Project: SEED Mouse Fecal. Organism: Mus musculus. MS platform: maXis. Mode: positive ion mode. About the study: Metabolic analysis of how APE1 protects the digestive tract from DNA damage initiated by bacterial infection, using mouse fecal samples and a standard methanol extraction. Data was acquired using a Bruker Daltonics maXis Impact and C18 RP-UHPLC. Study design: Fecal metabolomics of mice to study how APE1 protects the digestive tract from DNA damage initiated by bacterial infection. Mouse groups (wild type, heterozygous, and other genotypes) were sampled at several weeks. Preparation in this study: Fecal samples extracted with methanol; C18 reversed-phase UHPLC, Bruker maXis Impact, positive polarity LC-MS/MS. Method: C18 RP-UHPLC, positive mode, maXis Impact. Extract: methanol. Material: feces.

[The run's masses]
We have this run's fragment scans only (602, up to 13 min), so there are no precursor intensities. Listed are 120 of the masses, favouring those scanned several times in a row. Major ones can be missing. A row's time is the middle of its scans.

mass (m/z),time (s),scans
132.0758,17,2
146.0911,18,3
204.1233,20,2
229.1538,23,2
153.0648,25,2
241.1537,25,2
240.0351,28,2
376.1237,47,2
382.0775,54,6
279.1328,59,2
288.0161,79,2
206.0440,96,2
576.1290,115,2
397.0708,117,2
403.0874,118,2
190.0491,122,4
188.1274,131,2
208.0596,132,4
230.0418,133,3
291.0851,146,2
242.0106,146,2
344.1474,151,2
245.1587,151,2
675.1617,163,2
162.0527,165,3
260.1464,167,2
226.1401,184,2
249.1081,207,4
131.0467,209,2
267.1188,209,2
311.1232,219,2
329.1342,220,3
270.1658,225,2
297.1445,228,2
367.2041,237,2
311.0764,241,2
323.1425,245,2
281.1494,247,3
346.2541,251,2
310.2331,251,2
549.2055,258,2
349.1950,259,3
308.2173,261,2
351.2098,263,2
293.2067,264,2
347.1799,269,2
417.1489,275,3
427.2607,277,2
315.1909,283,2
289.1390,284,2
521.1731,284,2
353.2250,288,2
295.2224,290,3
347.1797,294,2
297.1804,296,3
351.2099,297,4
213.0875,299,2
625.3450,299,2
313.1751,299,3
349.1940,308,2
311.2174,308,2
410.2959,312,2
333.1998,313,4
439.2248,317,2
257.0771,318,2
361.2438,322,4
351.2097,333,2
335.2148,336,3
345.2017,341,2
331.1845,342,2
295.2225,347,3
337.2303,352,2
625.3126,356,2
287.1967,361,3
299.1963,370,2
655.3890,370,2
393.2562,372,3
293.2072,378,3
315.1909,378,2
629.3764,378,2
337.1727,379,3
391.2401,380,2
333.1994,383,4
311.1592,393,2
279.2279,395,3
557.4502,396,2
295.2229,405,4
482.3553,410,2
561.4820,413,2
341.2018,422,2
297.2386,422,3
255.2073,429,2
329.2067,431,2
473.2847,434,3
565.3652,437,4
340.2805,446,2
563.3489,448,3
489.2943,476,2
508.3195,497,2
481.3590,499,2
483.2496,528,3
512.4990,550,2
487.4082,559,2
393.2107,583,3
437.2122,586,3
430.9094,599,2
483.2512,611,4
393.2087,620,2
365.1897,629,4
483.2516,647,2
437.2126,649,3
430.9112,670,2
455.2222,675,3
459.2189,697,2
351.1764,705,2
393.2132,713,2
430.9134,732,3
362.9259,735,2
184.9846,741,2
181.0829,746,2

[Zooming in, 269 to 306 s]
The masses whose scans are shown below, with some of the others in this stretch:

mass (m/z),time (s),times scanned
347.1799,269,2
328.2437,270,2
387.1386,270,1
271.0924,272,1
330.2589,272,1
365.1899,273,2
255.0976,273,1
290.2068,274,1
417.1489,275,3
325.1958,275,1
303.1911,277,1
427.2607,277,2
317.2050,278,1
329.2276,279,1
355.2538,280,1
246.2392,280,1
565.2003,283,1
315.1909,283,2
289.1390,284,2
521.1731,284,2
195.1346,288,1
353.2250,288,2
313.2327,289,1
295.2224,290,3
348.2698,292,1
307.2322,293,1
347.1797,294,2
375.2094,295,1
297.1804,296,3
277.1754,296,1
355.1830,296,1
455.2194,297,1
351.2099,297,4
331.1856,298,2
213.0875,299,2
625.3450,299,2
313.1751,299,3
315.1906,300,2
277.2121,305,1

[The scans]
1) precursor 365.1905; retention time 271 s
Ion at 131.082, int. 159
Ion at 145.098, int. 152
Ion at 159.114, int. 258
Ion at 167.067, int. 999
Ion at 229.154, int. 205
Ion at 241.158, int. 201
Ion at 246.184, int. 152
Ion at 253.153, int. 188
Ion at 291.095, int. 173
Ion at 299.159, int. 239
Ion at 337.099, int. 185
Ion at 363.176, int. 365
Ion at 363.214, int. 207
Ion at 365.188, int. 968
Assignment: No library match. No confident formula.

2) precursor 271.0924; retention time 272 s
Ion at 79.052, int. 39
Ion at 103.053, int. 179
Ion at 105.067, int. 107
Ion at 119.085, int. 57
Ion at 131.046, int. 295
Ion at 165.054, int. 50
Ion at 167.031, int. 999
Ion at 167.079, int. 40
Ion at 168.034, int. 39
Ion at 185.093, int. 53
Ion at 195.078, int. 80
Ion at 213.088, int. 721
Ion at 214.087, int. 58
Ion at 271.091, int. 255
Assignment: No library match. Candidate ion formulas, none certain: C11H15N2O6+, score 0.56. The first would be C11H14N2O6 as [M+H]+. If C11H15N2O6+: assigned product ions: 213.088 C9H13N2O4+, 195.078 C9H11N2O3+, 185.093 C8H13N2O3+, 167.031 C3H7N2O6+, 165.054 C9H9O3+, 131.046 C4H7N2O3+, 119.085 C9H11+, 105.067 C3H9N2O2+, 103.053 C8H7+.

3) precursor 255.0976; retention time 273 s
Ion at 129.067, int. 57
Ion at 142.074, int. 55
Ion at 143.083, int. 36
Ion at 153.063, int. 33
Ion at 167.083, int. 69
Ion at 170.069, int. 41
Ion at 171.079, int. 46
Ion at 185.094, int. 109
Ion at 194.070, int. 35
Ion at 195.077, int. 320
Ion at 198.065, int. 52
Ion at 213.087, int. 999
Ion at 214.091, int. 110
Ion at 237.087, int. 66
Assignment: Best ion formula, uncertain: C11H15N2O5+.
Peak formulas, by exact mass:
  129.067 = C5H9N2O2+
  167.083 = C8H11N2O2+
  185.094 = C8H13N2O3+
  195.077 = C9H11N2O3+
  213.087 = C9H13N2O4+
  237.087 = C11H13N2O4+

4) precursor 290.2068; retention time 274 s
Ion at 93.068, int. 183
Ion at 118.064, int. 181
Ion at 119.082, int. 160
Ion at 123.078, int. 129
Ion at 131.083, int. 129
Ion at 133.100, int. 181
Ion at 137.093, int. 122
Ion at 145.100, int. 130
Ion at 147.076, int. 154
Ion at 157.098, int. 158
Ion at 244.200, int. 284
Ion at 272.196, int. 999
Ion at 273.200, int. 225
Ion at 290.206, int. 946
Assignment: Formula only (level 4): C13H27N3O4, [M+H]+.
Peak formulas, by exact mass:
  93.068 = C7H9+
  118.064 = C8H8N+
  119.082 = C4H11N2O2+
  123.078 = C3H11N2O3+
  131.083 = C5H11N2O2+
  133.100 = C10H13+
  137.093 = C4H13N2O3+
  145.100 = C11H13+
  147.076 = C5H11N2O3+
  157.098 = C7H13N2O2+
  244.200 = C12H26N3O2+
  272.196 = C13H26N3O3+
  290.206 = precursor

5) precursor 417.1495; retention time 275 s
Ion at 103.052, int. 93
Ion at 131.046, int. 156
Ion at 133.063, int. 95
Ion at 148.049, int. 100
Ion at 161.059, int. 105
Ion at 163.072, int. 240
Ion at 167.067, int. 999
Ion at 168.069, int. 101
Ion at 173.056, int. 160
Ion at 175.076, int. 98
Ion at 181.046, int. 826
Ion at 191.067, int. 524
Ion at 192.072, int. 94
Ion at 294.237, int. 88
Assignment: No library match. No confident formula.

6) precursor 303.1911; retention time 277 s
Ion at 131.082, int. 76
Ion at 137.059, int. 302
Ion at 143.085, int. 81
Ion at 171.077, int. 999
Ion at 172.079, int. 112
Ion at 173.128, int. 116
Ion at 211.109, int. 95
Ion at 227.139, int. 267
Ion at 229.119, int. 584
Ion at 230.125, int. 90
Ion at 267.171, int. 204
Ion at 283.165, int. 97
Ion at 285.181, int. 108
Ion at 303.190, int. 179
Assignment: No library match. Candidate ion formulas, none certain: C14H27N2O5+, score 0.88. The first would be C14H26N2O5 as [M+H]+. If C14H27N2O5+: assigned ions: 285.181 C14H25N2O4+, 267.171 C14H23N2O3+, 229.119 C10H17N2O4+, 227.139 C11H19N2O3+, 173.128 C8H17N2O2+, 171.077 C7H11N2O3+, 143.085 C11H11+, 137.059 C8H9O2+, 131.082 C5H11N2O2+. Precursor loses H2O to 285.181, 2 H2O to 267.171.

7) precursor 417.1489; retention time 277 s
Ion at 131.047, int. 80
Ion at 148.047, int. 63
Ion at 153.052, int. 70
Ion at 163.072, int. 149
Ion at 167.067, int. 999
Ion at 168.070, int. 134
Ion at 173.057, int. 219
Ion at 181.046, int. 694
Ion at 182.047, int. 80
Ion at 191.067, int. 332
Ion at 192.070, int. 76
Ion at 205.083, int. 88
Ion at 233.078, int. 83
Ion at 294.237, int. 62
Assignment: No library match. Candidate ion formulas, none certain: C15H26N2NaO10+, score 0.10.

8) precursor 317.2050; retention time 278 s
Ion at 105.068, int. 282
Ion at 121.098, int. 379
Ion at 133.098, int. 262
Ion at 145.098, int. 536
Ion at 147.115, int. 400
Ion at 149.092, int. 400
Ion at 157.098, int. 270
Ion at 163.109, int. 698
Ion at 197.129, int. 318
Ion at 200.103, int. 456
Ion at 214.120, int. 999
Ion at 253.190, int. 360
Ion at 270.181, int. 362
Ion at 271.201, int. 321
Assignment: Best ion formula, uncertain: C15H29N2O5+. The call may need more than this one scan.
Peak formulas, by exact mass:
  105.068 = C8H9+
  121.098 = C4H13N2O2+
  133.098 = C5H13N2O2+
  145.098 = C6H13N2O2+
  147.115 = C6H15N2O2+
  149.092 = C5H13N2O3+
  157.098 = C7H13N2O2+
  163.109 = C6H15N2O3+
  197.129 = C10H17N2O2+
  253.190 = C14H25N2O2+
  271.201 = C14H27N2O3+

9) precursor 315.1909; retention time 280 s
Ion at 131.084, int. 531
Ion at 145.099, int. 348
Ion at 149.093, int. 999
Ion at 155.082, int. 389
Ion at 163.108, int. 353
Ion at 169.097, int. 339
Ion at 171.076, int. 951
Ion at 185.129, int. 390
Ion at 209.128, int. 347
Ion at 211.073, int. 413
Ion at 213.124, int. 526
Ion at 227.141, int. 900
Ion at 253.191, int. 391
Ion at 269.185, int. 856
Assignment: Best ion formula, uncertain: C18H28NaO3+. This ion alone may not settle the call.
Peak formulas, by exact mass:
  149.093 = C8H14NaO+
  163.108 = C9H16NaO+
  171.076 = C10H12NaO+
  213.124 = C13H18NaO+
  269.185 = C17H26NaO+

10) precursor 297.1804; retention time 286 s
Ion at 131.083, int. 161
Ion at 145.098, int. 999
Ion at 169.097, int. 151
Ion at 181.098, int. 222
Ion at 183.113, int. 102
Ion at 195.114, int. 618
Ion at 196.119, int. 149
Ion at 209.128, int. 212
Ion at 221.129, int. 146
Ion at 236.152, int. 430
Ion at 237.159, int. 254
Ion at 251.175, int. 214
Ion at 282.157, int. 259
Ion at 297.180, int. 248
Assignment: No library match. Candidate ion formulas, none certain: C15H25N2O4+, score 0.88. The first would be C15H24N2O4 as [M+H]+. If C15H25N2O4+: fragments: 251.175 C14H23N2O2+, 237.159 C13H21N2O2+, 221.129 C12H17N2O2+, 209.128 C11H17N2O2+, 195.114 C10H15N2O2+, 183.113 C9H15N2O2+, 181.098 C9H13N2O2+, 169.097 C8H13N2O2+, 145.098 C6H13N2O2+, 131.083 C5H11N2O2+. Precursor loses CH2O2 to 251.175, C2H4O2 to 237.159.

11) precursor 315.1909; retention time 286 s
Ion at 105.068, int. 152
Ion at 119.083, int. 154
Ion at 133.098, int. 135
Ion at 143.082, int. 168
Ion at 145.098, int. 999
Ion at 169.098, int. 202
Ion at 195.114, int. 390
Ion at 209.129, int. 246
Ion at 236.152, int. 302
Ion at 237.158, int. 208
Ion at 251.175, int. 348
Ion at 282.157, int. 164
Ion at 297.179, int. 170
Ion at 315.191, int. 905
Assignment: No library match. Candidate ion formulas, none certain: C15H27N2O5+, score 0.87. The first would be C15H26N2O5 as [M+H]+. If C15H27N2O5+: assigned product ions: 297.179 C15H25N2O4+, 251.175 C14H23N2O2+, 237.158 C13H21N2O2+, 209.129 C11H17N2O2+, 195.114 C10H15N2O2+, 169.098 C8H13N2O2+, 145.098 C6H13N2O2+, 143.082 C6H11N2O2+, 133.098 C5H13N2O2+, 119.083 C4H11N2O2+. Precursor loses H2O to 297.179, CH2O2 + H2O to 251.175.

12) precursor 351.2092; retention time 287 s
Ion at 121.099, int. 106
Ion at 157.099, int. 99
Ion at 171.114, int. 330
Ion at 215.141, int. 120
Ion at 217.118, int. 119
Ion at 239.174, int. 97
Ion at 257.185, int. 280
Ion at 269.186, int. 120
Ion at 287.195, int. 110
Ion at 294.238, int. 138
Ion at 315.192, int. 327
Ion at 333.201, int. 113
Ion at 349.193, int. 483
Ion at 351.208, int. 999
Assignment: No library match. No confident formula. Precursor loses H2O to 333.201, CH2O2 + H2O to 287.195.

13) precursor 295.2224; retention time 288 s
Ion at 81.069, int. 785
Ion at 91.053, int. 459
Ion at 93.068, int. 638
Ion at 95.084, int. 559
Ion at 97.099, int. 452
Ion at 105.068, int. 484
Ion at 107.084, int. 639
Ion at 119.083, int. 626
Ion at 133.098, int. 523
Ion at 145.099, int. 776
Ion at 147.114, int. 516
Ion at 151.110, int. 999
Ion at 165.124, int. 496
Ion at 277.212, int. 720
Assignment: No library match. No confident formula. Precursor loses H2O to 277.212.

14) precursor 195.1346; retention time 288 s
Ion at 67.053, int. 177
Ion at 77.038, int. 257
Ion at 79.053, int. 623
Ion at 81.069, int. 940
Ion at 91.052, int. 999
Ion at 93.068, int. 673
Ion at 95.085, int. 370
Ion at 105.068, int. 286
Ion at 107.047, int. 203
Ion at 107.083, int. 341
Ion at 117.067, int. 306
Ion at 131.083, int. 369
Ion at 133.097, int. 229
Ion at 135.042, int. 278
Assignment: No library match. No confident formula.

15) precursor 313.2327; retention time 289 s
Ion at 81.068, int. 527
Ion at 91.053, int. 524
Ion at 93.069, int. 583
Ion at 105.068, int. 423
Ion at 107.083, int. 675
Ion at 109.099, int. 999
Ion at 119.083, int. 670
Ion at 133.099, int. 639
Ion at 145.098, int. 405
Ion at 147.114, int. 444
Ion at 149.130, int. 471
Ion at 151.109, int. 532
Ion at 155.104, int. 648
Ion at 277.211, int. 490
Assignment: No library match. No confident formula. Precursor loses 2 H2O to 277.211.

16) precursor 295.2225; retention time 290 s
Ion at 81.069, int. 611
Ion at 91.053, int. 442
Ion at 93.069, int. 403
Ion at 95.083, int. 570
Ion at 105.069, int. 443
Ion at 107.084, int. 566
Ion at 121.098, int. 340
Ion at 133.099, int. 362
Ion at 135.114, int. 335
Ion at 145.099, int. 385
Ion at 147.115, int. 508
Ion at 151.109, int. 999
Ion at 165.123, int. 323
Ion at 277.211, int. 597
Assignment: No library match. Candidate ion formulas, none certain: C13H31N2O5+, score 0.10. Precursor loses H2O to 277.211.

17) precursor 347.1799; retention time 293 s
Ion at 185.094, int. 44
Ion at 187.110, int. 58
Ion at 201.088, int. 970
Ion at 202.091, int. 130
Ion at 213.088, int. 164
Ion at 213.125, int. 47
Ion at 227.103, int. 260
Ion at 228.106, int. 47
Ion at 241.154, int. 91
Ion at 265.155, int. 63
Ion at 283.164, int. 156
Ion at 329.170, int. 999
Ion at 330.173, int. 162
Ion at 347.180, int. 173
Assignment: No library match. No confident formula. Precursor loses H2O to 329.170, CH2O2 + H2O to 283.164.

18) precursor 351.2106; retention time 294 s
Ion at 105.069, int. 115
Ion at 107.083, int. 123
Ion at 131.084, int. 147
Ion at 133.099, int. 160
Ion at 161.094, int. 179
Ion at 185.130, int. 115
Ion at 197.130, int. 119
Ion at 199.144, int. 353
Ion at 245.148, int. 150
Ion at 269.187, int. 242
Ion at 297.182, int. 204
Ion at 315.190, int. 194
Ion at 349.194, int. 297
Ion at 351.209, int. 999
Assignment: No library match. No confident formula. Precursor loses 2 H2O to 315.190.

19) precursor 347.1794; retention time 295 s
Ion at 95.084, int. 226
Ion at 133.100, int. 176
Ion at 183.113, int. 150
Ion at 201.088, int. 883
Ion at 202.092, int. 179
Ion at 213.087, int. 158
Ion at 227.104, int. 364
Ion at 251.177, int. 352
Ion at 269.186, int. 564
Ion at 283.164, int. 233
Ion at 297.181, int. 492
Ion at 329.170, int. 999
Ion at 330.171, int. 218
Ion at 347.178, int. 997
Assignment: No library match. Candidate ion formulas, none certain: C15H27N2O7+, score 0.33. Precursor loses H2O to 329.170, CH2O2 + H2O to 283.164.

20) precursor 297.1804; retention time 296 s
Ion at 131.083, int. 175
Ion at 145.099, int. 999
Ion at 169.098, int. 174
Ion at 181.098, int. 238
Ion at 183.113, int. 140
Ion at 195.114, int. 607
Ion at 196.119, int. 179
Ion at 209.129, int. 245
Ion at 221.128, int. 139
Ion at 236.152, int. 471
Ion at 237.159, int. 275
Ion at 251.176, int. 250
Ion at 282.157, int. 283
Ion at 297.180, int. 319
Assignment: Best ion formula, uncertain: C15H25N2O4+. The call may need more than this one scan.
Peak formulas, by exact mass:
  131.083 = C5H11N2O2+
  145.099 = C6H13N2O2+
  169.098 = C8H13N2O2+
  181.098 = C9H13N2O2+
  183.113 = C9H15N2O2+
  195.114 = C10H15N2O2+
  209.129 = C11H17N2O2+
  221.128 = C12H17N2O2+
  237.159 = C13H21N2O2+
  251.176 = C14H23N2O2+
  297.180 = precursor

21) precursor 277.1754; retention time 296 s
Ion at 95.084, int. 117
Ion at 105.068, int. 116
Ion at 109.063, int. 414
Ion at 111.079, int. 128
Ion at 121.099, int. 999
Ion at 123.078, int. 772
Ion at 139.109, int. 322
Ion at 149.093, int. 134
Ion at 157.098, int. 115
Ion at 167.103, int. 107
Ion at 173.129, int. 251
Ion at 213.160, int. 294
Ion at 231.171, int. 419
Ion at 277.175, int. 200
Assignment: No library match. No confident formula. Precursor loses CH2O2 to 231.171, CH2O2 + H2O to 213.160.

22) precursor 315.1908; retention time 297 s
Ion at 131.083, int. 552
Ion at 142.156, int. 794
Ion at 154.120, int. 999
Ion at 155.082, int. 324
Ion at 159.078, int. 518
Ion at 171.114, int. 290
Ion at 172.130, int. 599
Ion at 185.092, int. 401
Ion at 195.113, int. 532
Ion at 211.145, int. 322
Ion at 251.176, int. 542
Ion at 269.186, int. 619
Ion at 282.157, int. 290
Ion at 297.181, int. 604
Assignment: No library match. No confident formula. Precursor loses H2O to 297.181, CH2O2 to 269.186, CH2O2 + H2O to 251.176.

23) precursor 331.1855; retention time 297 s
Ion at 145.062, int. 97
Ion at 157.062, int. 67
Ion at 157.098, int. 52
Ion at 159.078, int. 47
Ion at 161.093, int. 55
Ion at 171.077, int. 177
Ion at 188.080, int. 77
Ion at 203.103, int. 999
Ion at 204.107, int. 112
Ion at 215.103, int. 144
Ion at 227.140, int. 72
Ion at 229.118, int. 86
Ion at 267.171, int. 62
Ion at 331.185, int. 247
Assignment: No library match. Candidate ion formulas, none certain: C15H27N2O6+, score 0.81. The first would be C15H26N2O6 as [M+H]+. If C15H27N2O6+: peaks explained: 267.171 C14H23N2O3+, 229.118 C10H17N2O4+, 227.140 C11H19N2O3+, 215.103 C9H15N2O4+, 203.103 C8H15N2O4+, 171.077 C7H11N2O3+, 161.093 C6H13N2O3+, 159.078 C6H11N2O3+, 157.098 C7H13N2O2+, 157.062 C6H9N2O3+, 145.062 C5H9N2O3+.

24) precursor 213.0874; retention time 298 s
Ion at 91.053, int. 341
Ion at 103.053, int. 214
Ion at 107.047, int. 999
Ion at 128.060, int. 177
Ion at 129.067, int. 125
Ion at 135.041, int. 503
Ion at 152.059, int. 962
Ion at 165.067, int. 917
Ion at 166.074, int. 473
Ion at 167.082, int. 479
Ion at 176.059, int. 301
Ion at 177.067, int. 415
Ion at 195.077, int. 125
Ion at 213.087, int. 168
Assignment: Possibly a dimer of the ion at 107.047. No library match. No confident formula. Precursor loses H2O to 195.077, 2 H2O to 177.067, CH2O2 to 167.082, C6H6 to 135.041.

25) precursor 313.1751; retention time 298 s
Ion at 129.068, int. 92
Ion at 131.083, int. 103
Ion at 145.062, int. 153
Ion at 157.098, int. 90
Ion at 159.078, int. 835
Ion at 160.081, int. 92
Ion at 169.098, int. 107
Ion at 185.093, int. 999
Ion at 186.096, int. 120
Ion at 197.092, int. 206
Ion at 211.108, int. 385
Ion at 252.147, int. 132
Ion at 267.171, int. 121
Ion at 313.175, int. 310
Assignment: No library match. Candidate ion formulas, none certain: C15H25N2O5+, score 0.87. The first would be C15H24N2O5 as [M+H]+. If C15H25N2O5+: assigned ions: 267.171 C14H23N2O3+, 211.108 C10H15N2O3+, 197.092 C9H13N2O3+, 185.093 C8H13N2O3+, 169.098 C8H13N2O2+, 159.078 C6H11N2O3+, 157.098 C7H13N2O2+, 145.062 C5H9N2O3+, 131.083 C5H11N2O2+, 129.068 C5H9N2O2+. Precursor loses CH2O2 to 267.171.

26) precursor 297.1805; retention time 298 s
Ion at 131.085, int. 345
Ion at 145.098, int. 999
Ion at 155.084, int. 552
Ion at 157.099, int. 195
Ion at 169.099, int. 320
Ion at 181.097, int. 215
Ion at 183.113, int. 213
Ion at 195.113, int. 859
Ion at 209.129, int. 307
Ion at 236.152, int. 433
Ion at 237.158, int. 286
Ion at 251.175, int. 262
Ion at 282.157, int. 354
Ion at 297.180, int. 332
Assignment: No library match. No confident formula. Precursor loses CH2O2 to 251.175, C2H4O2 to 237.158.

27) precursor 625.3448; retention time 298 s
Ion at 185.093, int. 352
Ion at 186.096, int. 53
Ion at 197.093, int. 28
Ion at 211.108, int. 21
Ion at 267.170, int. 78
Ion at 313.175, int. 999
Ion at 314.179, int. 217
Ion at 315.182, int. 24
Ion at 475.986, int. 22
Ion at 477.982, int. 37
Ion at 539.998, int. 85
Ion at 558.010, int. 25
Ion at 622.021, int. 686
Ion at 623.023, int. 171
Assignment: Best ion formula, uncertain: C40H49O6+. A better scan would help confirm this. Some main peaks are unassigned, so the spectrum may be mixed.

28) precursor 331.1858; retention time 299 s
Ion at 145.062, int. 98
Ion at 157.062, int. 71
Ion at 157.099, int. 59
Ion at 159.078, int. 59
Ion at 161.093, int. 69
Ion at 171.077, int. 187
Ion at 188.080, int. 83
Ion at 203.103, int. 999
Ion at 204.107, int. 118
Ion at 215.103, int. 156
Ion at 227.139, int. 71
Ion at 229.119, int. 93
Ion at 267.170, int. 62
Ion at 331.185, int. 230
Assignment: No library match. Candidate ion formulas, none certain: C15H27N2O6+, score 0.80. The first would be C15H26N2O6 as [M+H]+. If C15H27N2O6+: assigned product ions: 267.170 C14H23N2O3+, 229.119 C10H17N2O4+, 227.139 C11H19N2O3+, 215.103 C9H15N2O4+, 203.103 C8H15N2O4+, 171.077 C7H11N2O3+, 161.093 C6H13N2O3+, 159.078 C6H11N2O3+, 157.099 C7H13N2O2+, 157.062 C6H9N2O3+, 145.062 C5H9N2O3+.

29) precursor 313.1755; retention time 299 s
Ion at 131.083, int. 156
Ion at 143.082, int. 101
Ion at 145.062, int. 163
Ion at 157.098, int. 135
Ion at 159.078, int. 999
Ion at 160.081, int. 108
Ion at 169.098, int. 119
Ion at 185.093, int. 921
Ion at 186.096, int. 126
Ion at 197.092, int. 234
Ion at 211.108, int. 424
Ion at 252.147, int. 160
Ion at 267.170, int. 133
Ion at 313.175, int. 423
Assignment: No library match. Candidate ion formulas, none certain: C15H25N2O5+, score 0.81. The first would be C15H24N2O5 as [M+H]+. If C15H25N2O5+: assigned product ions: 267.170 C14H23N2O3+, 211.108 C10H15N2O3+, 197.092 C9H13N2O3+, 185.093 C8H13N2O3+, 169.098 C8H13N2O2+, 159.078 C6H11N2O3+, 157.098 C7H13N2O2+, 145.062 C5H9N2O3+, 143.082 C6H11N2O2+, 131.083 C5H11N2O2+. Precursor loses CH2O2 to 267.170.

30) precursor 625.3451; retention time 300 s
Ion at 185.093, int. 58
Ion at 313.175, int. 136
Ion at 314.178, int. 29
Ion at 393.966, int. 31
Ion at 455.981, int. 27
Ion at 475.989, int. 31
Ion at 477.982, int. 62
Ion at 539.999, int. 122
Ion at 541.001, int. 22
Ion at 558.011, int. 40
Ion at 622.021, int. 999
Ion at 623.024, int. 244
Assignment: Best ion formula, uncertain: C40H49O6+. A better scan would help confirm this. Some main peaks are unassigned, so the spectrum may be mixed.

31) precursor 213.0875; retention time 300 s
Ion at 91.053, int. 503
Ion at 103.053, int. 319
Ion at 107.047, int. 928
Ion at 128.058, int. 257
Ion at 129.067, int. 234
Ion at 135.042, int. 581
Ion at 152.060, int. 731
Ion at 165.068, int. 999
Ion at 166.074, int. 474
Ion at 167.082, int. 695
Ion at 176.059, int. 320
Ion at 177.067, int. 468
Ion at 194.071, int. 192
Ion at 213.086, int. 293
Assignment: Possibly a dimer of the ion at 107.047. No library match. No confident formula. Precursor loses 2 H2O to 177.067, CH2O2 to 167.082, C6H6 to 135.042.

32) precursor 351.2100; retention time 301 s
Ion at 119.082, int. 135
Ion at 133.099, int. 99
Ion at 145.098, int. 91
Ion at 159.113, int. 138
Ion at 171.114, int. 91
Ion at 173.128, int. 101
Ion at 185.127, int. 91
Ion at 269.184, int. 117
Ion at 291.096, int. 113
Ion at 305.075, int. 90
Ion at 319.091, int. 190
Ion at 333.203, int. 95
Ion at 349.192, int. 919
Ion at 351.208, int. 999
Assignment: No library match. Candidate ion formulas, none certain: C19H31N2O2S+, score 0.27.

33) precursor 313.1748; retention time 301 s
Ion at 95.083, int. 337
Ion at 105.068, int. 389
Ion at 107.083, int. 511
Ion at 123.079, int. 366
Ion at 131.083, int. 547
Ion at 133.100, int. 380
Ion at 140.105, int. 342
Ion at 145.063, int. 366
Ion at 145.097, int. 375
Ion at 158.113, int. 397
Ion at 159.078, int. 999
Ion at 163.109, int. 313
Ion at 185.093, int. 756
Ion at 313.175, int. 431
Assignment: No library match. No confident formula.

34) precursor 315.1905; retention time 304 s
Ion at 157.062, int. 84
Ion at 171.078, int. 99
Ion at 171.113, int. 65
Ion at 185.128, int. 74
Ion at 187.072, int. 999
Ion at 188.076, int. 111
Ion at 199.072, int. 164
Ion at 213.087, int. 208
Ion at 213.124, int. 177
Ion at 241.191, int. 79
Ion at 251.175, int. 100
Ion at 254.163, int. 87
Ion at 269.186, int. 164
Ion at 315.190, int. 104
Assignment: Best ion formula, uncertain: C18H28NaO3+. This ion alone may not settle the call.
Peak formulas, by exact mass:
  157.062 = C9H10NaO+
  171.078 = C10H12NaO+
  187.072 = C10H12NaO2+
  199.072 = C11H12NaO2+
  213.087 = C12H14NaO2+
  213.124 = C13H18NaO+
  269.186 = C17H26NaO+
  315.190 = precursor

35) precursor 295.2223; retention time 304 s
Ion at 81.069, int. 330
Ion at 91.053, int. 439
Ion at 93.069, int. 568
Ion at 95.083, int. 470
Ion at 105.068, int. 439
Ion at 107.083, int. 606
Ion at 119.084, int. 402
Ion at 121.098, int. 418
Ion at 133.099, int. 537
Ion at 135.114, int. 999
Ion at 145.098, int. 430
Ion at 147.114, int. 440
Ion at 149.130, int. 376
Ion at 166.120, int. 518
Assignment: Best ion formula, uncertain: C16H32NaO3+. This ion alone may not settle the call.

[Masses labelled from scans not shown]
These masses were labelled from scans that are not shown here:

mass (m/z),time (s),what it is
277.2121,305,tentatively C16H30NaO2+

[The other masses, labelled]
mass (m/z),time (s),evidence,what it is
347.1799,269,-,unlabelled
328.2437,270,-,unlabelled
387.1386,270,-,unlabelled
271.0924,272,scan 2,unlabelled
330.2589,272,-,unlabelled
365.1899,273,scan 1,unlabelled
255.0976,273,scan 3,tentatively C11H15N2O5+
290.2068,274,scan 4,probably C13H27N3O4 [M+H]+
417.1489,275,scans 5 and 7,unlabelled
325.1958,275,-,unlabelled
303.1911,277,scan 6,unlabelled
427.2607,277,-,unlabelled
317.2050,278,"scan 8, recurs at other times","tentatively C15H29N2O5+ (perhaps background, or a peak's tail)"
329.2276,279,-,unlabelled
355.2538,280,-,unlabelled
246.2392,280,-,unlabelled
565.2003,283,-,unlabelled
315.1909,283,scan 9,tentatively C18H28NaO3+
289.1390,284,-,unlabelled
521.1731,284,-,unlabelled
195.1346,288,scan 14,unlabelled
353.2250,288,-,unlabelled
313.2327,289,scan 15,unlabelled
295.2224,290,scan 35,tentatively C16H32NaO3+
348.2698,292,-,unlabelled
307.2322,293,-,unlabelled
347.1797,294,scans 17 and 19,unlabelled
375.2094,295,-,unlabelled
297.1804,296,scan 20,tentatively C15H25N2O4+
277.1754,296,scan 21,unlabelled
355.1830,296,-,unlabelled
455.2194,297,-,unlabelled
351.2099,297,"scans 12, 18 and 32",unlabelled
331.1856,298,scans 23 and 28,unlabelled
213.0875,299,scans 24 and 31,unlabelled
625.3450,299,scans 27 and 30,tentatively C40H49O6+ (the spectrum may be mixed)
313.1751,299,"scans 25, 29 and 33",unlabelled
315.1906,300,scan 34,tentatively C18H28NaO3+